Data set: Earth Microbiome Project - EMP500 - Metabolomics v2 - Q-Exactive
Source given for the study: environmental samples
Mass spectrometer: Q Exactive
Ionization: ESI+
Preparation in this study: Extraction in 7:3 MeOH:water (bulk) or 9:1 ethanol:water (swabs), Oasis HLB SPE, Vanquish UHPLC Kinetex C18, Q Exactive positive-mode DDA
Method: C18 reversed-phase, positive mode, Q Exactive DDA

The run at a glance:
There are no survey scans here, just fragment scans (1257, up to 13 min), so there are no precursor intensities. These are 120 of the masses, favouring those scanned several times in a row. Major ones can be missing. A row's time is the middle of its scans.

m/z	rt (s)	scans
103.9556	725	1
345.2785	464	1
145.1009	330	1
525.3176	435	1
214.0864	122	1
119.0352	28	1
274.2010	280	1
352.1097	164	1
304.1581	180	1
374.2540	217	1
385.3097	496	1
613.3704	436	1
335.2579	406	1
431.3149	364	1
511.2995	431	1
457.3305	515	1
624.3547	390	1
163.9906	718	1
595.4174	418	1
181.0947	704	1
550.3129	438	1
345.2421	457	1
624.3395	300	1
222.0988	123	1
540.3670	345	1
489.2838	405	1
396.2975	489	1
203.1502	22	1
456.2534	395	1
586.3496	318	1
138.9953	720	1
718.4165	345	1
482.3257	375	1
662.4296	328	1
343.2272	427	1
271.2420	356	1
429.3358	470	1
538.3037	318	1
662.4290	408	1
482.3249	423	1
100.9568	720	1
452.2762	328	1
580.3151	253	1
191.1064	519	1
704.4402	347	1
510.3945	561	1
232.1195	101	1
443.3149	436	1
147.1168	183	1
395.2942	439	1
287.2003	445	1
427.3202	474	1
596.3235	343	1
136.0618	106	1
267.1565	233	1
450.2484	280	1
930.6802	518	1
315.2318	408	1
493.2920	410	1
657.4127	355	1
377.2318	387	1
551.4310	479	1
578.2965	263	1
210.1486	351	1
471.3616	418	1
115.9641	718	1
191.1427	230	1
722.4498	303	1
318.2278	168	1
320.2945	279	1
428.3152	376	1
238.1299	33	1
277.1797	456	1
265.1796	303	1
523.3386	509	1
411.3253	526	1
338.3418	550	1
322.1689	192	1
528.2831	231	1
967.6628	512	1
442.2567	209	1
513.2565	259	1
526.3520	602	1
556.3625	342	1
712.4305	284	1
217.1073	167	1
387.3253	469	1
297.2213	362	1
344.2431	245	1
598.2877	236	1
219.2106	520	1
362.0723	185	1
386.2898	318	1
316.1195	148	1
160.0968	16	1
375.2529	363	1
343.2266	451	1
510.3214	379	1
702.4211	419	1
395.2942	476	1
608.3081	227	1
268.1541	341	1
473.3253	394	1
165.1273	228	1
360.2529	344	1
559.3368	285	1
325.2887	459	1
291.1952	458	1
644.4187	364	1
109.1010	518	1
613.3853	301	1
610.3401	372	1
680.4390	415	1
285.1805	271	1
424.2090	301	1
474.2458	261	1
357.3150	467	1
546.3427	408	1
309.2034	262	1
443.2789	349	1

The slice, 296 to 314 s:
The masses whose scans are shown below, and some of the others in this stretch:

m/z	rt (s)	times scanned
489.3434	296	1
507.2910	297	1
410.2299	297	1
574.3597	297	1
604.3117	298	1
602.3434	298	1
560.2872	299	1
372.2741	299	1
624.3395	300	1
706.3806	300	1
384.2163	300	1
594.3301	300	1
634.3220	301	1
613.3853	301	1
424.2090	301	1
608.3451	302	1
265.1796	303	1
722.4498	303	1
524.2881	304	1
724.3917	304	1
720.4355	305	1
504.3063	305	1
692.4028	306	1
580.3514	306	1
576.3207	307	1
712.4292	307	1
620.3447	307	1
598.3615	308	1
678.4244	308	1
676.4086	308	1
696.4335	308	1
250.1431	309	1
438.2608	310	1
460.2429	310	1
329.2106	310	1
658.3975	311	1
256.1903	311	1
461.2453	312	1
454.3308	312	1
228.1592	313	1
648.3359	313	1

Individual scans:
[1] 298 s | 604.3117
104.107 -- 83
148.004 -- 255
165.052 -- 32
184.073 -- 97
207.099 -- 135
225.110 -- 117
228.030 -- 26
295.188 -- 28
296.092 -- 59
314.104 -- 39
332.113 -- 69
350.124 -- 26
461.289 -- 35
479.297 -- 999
Formula candidates: C27H51NNaO10S+, score 0.44. By mass alone: 104.107 C5H14NO+.

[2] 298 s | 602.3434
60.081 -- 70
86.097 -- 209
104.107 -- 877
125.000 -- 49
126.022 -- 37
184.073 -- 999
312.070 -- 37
Likely the lipid PC 22:4;O (C30H52NO9P, [M+H]+).
Annotated peaks: 60.081 = C3H10N+; 86.097 = C5H12N+; 104.107 = C5H14NO+; 125.000 = C2H6O4P+; 184.073 = C5H15NO4P+

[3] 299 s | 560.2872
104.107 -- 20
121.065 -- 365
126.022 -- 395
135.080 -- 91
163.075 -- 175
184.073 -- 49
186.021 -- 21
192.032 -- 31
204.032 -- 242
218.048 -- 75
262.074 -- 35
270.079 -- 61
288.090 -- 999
Formula candidates: C27H46NO9S+, score 0.36. By mass alone: 135.080 C9H11O+, 121.065 C8H9O+.

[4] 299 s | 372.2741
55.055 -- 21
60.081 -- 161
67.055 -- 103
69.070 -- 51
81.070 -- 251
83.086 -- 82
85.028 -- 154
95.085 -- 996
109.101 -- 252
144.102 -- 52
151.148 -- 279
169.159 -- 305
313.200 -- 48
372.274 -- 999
Tentative composition C20H38NO5+.
Annotated peaks: 60.081 = C3H10N+; 67.055 = C5H7+; 69.070 = C5H9+; 81.070 = C6H9+; 83.086 = C6H11+; 85.028 = C4H5O2+; 95.085 = C7H11+; 109.101 = C8H13+; 144.102 = C7H14NO2+; 151.148 = C11H19+; 169.159 = C11H21O+; 313.200 = C17H29O5+; 372.274 = precursor

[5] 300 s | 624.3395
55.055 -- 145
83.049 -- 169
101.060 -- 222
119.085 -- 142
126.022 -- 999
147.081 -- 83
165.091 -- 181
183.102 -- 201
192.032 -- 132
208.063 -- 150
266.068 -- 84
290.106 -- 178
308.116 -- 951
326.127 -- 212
By mass alone: 119.085 C9H11+, 101.060 C5H9O2+, 83.049 C5H7O+, 55.055 C4H7+.

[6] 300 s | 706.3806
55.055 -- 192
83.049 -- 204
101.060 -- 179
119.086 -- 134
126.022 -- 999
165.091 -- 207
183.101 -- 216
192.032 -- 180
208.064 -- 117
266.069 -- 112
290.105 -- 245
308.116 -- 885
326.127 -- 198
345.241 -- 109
By mass alone: 119.086 C9H11+, 101.060 C5H9O2+, 83.049 C5H7O+, 55.055 C4H7+.

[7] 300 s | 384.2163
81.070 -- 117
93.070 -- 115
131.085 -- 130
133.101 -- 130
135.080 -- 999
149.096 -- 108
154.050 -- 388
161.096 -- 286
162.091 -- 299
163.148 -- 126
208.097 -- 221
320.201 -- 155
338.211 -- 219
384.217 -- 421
The ion is C23H30NO4+.
Annotated peaks: 81.070 = C6H9+; 93.070 = C7H9+; 131.085 = C10H11+; 135.080 = C9H11O+; 149.096 = C10H13O+; 154.050 = C7H8NO3+; 161.096 = C11H13O+; 162.091 = C10H12NO+; 163.148 = C12H19+; 208.097 = C11H14NO3+; 320.201 = C22H26NO+; 338.211 = C22H28NO2+; 384.217 = precursor

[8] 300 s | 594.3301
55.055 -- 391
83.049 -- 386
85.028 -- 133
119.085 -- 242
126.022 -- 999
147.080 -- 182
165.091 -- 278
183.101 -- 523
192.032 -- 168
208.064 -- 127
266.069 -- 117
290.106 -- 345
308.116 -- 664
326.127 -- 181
Tentative composition C28H52NO10S+.
Annotated peaks: 55.055 = C4H7+; 83.049 = C5H7O+; 85.028 = C4H5O2+; 119.085 = C9H11+; 126.022 = C2H8NO3S+; 147.080 = C10H11O+; 165.091 = C10H13O2+; 183.101 = C10H15O3+; 192.032 = C6H10NO4S+; 208.064 = C7H14NO4S+; 266.069 = C9H16NO6S+; 290.106 = C12H20NO5S+; 308.116 = C12H22NO6S+; 326.127 = C12H24NO7S+

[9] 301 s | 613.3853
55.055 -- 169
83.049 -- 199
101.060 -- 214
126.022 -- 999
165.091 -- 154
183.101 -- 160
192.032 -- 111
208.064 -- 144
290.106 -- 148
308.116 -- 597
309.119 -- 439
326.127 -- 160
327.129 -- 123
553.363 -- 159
Neutral losses: C2H4O2 to 553.363. By mass alone: 101.060 C5H9O2+, 83.049 C5H7O+, 55.055 C4H7+.

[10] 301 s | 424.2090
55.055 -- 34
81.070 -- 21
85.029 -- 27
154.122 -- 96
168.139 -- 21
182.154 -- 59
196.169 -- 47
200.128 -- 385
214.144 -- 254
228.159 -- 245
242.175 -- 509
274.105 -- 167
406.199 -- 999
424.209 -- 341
Formula candidates: C23H31NNaO5+, score 0.72; C20H30N3O7+, score 0.09. The first would be C23H31NO5 as [M+Na]+. Under C23H31NNaO5+: fragment formulas: 406.199 C23H29NNaO4+, 274.105 C13H17NNaO4+, 242.175 C13H24NO3+, 228.159 C12H22NO3+, 214.144 C11H20NO3+, 200.128 C10H18NO3+, 196.169 C12H22NO+, 182.154 C11H20NO+, 154.122 C9H16NO+. Neutral losses: H2O to 406.199.

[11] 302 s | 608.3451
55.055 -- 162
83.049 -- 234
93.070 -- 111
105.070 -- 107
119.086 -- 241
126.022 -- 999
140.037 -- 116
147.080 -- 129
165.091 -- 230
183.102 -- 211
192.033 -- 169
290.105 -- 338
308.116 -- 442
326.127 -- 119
Formula candidates: C29H54NO10S+, score 0.62. Under C29H54NO10S+: peaks explained: 326.127 C12H24NO7S+, 308.116 C12H22NO6S+, 290.105 C12H20NO5S+, 192.033 C6H10NO4S+, 183.102 C10H15O3+, 165.091 C10H13O2+, 147.080 C10H11O+, 140.037 C3H10NO3S+, 126.022 C2H8NO3S+, 119.086 C9H11+, 105.070 C8H9+, 93.070 C7H9+, 83.049 C5H7O+, 55.055 C4H7+.

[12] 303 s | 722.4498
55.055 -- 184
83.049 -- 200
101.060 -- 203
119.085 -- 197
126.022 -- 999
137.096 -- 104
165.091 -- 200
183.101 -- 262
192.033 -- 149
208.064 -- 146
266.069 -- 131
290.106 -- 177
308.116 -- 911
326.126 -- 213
Tentatively Carteriosulfonic acid A, CCCCCC=CC(O)CCCCCC=CC(O)CCCCCCCC(=O)OC(C)CC(O)C(O)CC(O)CCC(=O)NCCS(=O)(=O)O or a related isomer (C36H67NO11S, [M+H]+).
Annotated peaks: 55.055 = C4H7+; 83.049 = C5H7O+; 101.060 = C5H9O2+; 119.085 = C9H11+; 126.022 = C2H8NO3S+; 137.096 = C9H13O+; 165.091 = C10H13O2+; 183.101 = C10H15O3+; 192.033 = C6H10NO4S+; 208.064 = C7H14NO4S+; 266.069 = C9H16NO6S+; 290.106 = C12H20NO5S+; 308.116 = C12H22NO6S+; 326.126 = C12H24NO7S+
Possible structures for C36H67NO11S [M+H]+ (probability): 0.35 Carteriosulfonic acid A, CCCCCC=CC(O)CCCCCC=CC(O)CCCCCCCC(=O)OC(C)CC(O)C(O)CC(O)CCC(=O)NCCS(=O)(=O)O; 0.65 none of these

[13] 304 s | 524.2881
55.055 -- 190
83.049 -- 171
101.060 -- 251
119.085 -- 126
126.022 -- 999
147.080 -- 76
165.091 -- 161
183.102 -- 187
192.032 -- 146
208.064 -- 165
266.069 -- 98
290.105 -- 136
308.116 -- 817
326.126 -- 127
Formula candidates: C24H46NO9S+, score 0.28. By mass alone: 119.085 C9H11+, 101.060 C5H9O2+, 83.049 C5H7O+, 55.055 C4H7+.

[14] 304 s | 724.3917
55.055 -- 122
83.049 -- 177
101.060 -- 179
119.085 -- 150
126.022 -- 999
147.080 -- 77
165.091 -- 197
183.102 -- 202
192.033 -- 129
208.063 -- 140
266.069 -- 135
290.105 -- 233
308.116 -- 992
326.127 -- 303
Formula candidates: C34H62NO13S+, score 0.21. By mass alone: 119.085 C9H11+, 101.060 C5H9O2+, 83.049 C5H7O+, 55.055 C4H7+.

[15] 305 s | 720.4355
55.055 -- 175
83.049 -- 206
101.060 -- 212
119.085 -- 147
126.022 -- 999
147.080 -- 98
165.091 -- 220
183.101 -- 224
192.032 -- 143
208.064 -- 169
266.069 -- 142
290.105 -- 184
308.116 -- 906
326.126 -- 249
Formula candidates: C36H66NO11S+, score 0.13. By mass alone: 119.085 C9H11+, 101.060 C5H9O2+, 83.049 C5H7O+, 55.055 C4H7+.

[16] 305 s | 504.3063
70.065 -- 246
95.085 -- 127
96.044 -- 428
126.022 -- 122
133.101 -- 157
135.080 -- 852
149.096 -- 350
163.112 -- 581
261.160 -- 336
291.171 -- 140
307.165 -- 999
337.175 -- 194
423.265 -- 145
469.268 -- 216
Tentative composition C27H42N3O6+.
Annotated peaks: 70.065 = C4H8N+; 95.085 = C7H11+; 96.044 = C5H6NO+; 135.080 = C9H11O+; 149.096 = C10H13O+; 163.112 = C11H15O+; 261.160 = C15H21N2O2+; 291.171 = C16H23N2O3+; 307.165 = C16H23N2O4+; 337.175 = C17H25N2O5+; 423.265 = C26H35N2O3+; 469.268 = C27H37N2O5+

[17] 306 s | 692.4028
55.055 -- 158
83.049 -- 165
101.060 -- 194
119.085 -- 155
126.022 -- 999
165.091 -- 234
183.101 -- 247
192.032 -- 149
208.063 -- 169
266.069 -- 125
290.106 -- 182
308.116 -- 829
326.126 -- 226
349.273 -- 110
By mass alone: 119.085 C9H11+, 101.060 C5H9O2+, 83.049 C5H7O+, 55.055 C4H7+.

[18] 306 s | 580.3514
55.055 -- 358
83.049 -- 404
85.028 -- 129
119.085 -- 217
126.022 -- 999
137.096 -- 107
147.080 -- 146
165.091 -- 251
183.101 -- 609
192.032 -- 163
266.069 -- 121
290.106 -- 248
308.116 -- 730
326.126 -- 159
Formula candidates: C28H54NO9S+, score 0.78. Under C28H54NO9S+: peaks explained: 326.126 C12H24NO7S+, 308.116 C12H22NO6S+, 290.106 C12H20NO5S+, 266.069 C9H16NO6S+, 192.032 C6H10NO4S+, 183.101 C10H15O3+, 165.091 C10H13O2+, 147.080 C10H11O+, 137.096 C9H13O+, 126.022 C2H8NO3S+, 119.085 C9H11+, 85.028 C4H5O2+, 83.049 C5H7O+, 55.055 C4H7+.

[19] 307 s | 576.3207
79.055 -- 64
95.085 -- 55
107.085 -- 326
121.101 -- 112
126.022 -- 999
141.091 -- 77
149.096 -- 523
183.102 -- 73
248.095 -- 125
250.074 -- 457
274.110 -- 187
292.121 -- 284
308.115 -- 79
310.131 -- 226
By mass alone: 149.096 C10H13O+, 141.091 C8H13O2+, 107.085 C8H11+, 95.085 C7H11+, 79.055 C6H7+.

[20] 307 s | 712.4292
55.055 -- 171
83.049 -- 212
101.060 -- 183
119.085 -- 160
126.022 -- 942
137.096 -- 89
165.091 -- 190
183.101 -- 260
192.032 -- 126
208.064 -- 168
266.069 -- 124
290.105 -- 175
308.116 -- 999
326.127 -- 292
By mass alone: 137.096 C9H13O+, 119.085 C9H11+, 101.060 C5H9O2+, 83.049 C5H7O+, 55.055 C4H7+.

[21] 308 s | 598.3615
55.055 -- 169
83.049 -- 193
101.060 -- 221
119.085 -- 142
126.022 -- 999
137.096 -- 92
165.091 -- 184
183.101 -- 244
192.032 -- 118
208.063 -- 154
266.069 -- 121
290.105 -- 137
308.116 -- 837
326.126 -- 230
Formula candidates: C28H56NO10S+, score 0.08. By mass alone: 137.096 C9H13O+, 119.085 C9H11+, 101.060 C5H9O2+, 83.049 C5H7O+, 55.055 C4H7+.

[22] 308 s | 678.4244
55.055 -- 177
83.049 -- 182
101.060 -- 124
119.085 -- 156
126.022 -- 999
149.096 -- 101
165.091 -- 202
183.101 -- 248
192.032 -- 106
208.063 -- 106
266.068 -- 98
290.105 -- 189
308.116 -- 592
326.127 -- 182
Tentative composition C34H64NO10S+.
Annotated peaks: 55.055 = C4H7+; 83.049 = C5H7O+; 101.060 = C5H9O2+; 119.085 = C9H11+; 126.022 = C2H8NO3S+; 149.096 = C10H13O+; 165.091 = C10H13O2+; 183.101 = C10H15O3+; 192.032 = C6H10NO4S+; 208.063 = C7H14NO4S+; 266.068 = C9H16NO6S+; 290.105 = C12H20NO5S+; 308.116 = C12H22NO6S+; 326.127 = C12H24NO7S+

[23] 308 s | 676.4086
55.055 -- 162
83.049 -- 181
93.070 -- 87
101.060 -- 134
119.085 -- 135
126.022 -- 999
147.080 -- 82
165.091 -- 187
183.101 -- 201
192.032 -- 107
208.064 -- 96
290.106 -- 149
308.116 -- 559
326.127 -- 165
By mass alone: 119.085 C9H11+, 101.060 C5H9O2+, 93.070 C7H9+, 83.049 C5H7O+, 55.055 C4H7+.

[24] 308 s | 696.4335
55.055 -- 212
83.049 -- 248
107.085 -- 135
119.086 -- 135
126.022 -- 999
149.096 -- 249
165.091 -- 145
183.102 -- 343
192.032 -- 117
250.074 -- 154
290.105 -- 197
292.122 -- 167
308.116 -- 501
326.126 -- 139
By mass alone: 149.096 C10H13O+, 119.086 C9H11+, 107.085 C8H11+, 83.049 C5H7O+, 55.055 C4H7+.

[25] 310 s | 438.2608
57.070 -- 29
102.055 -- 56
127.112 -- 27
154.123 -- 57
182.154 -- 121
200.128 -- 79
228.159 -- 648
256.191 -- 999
Tentatively the lipid LPE 15:1 (C20H40NO7P, [M+H]+). This scan alone may not settle the call.
Annotated peaks: 102.055 = C4H8NO2+; 154.123 = C9H16NO+; 182.154 = C11H20NO+; 200.128 = C10H18NO3+; 228.159 = C12H22NO3+; 256.191 = C14H26NO3+

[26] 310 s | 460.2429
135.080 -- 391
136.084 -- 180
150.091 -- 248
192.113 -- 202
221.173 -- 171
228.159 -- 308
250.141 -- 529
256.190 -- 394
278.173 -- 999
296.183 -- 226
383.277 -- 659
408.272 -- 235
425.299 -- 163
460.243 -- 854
Comes out with scan 25, and together they fit one molecule, C20H40NO7P, as [M+H]+ there and [M+Na]+ here. Without that clue: By mass alone: 135.080 C9H11O+.

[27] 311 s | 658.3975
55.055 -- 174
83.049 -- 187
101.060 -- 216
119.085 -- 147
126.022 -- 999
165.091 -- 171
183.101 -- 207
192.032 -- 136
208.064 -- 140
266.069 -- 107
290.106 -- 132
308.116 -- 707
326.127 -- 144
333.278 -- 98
By mass alone: 119.085 C9H11+, 101.060 C5H9O2+, 83.049 C5H7O+, 55.055 C4H7+.

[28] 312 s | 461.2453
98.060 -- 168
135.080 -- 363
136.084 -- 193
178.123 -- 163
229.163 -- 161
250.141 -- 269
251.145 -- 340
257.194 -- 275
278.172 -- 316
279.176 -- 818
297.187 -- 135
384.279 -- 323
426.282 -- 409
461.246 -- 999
By mass alone: 135.080 C9H11O+, 98.060 C5H8NO+.

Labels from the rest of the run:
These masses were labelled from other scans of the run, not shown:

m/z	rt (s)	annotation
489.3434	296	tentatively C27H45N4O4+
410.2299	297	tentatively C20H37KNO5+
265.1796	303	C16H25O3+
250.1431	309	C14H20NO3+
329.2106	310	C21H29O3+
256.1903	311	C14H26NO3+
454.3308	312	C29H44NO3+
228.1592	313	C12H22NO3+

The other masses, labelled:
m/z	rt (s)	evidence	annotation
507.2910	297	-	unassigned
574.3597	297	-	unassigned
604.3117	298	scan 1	unassigned
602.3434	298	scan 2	likely PC 22:4;O, C30H52NO9P [M+H]+
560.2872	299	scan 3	unassigned
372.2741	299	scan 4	tentatively C20H38NO5+
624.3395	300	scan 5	unassigned
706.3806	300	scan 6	unassigned
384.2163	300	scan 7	C23H30NO4+
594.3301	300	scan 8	tentatively C28H52NO10S+
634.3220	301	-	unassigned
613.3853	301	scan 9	unassigned
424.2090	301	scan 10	unassigned
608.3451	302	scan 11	unassigned
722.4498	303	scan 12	tentatively Carteriosulfonic acid A or an isomer, C36H67NO11S [M+H]+
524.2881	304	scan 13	unassigned
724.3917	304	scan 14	unassigned
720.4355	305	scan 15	unassigned
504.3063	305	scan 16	tentatively C27H42N3O6+
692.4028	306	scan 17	unassigned
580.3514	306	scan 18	unassigned
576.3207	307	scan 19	unassigned
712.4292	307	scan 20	unassigned
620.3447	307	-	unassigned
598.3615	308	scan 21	unassigned
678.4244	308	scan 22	tentatively C34H64NO10S+
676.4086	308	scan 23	unassigned
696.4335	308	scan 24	unassigned
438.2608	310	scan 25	tentatively LPE 15:1, C20H40NO7P [M+H]+
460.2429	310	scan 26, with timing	probably [M+Na]+ of the molecule that gives 438.2608 (tentatively LPE 15:1)
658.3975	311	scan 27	unassigned
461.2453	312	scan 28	unassigned
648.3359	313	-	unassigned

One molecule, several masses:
- At 310 s, 2 masses probably come from one molecule, tentatively LPE 15:1 (C20H40NO7P): 438.2608 [M+H]+ and 460.2429 [M+Na]+.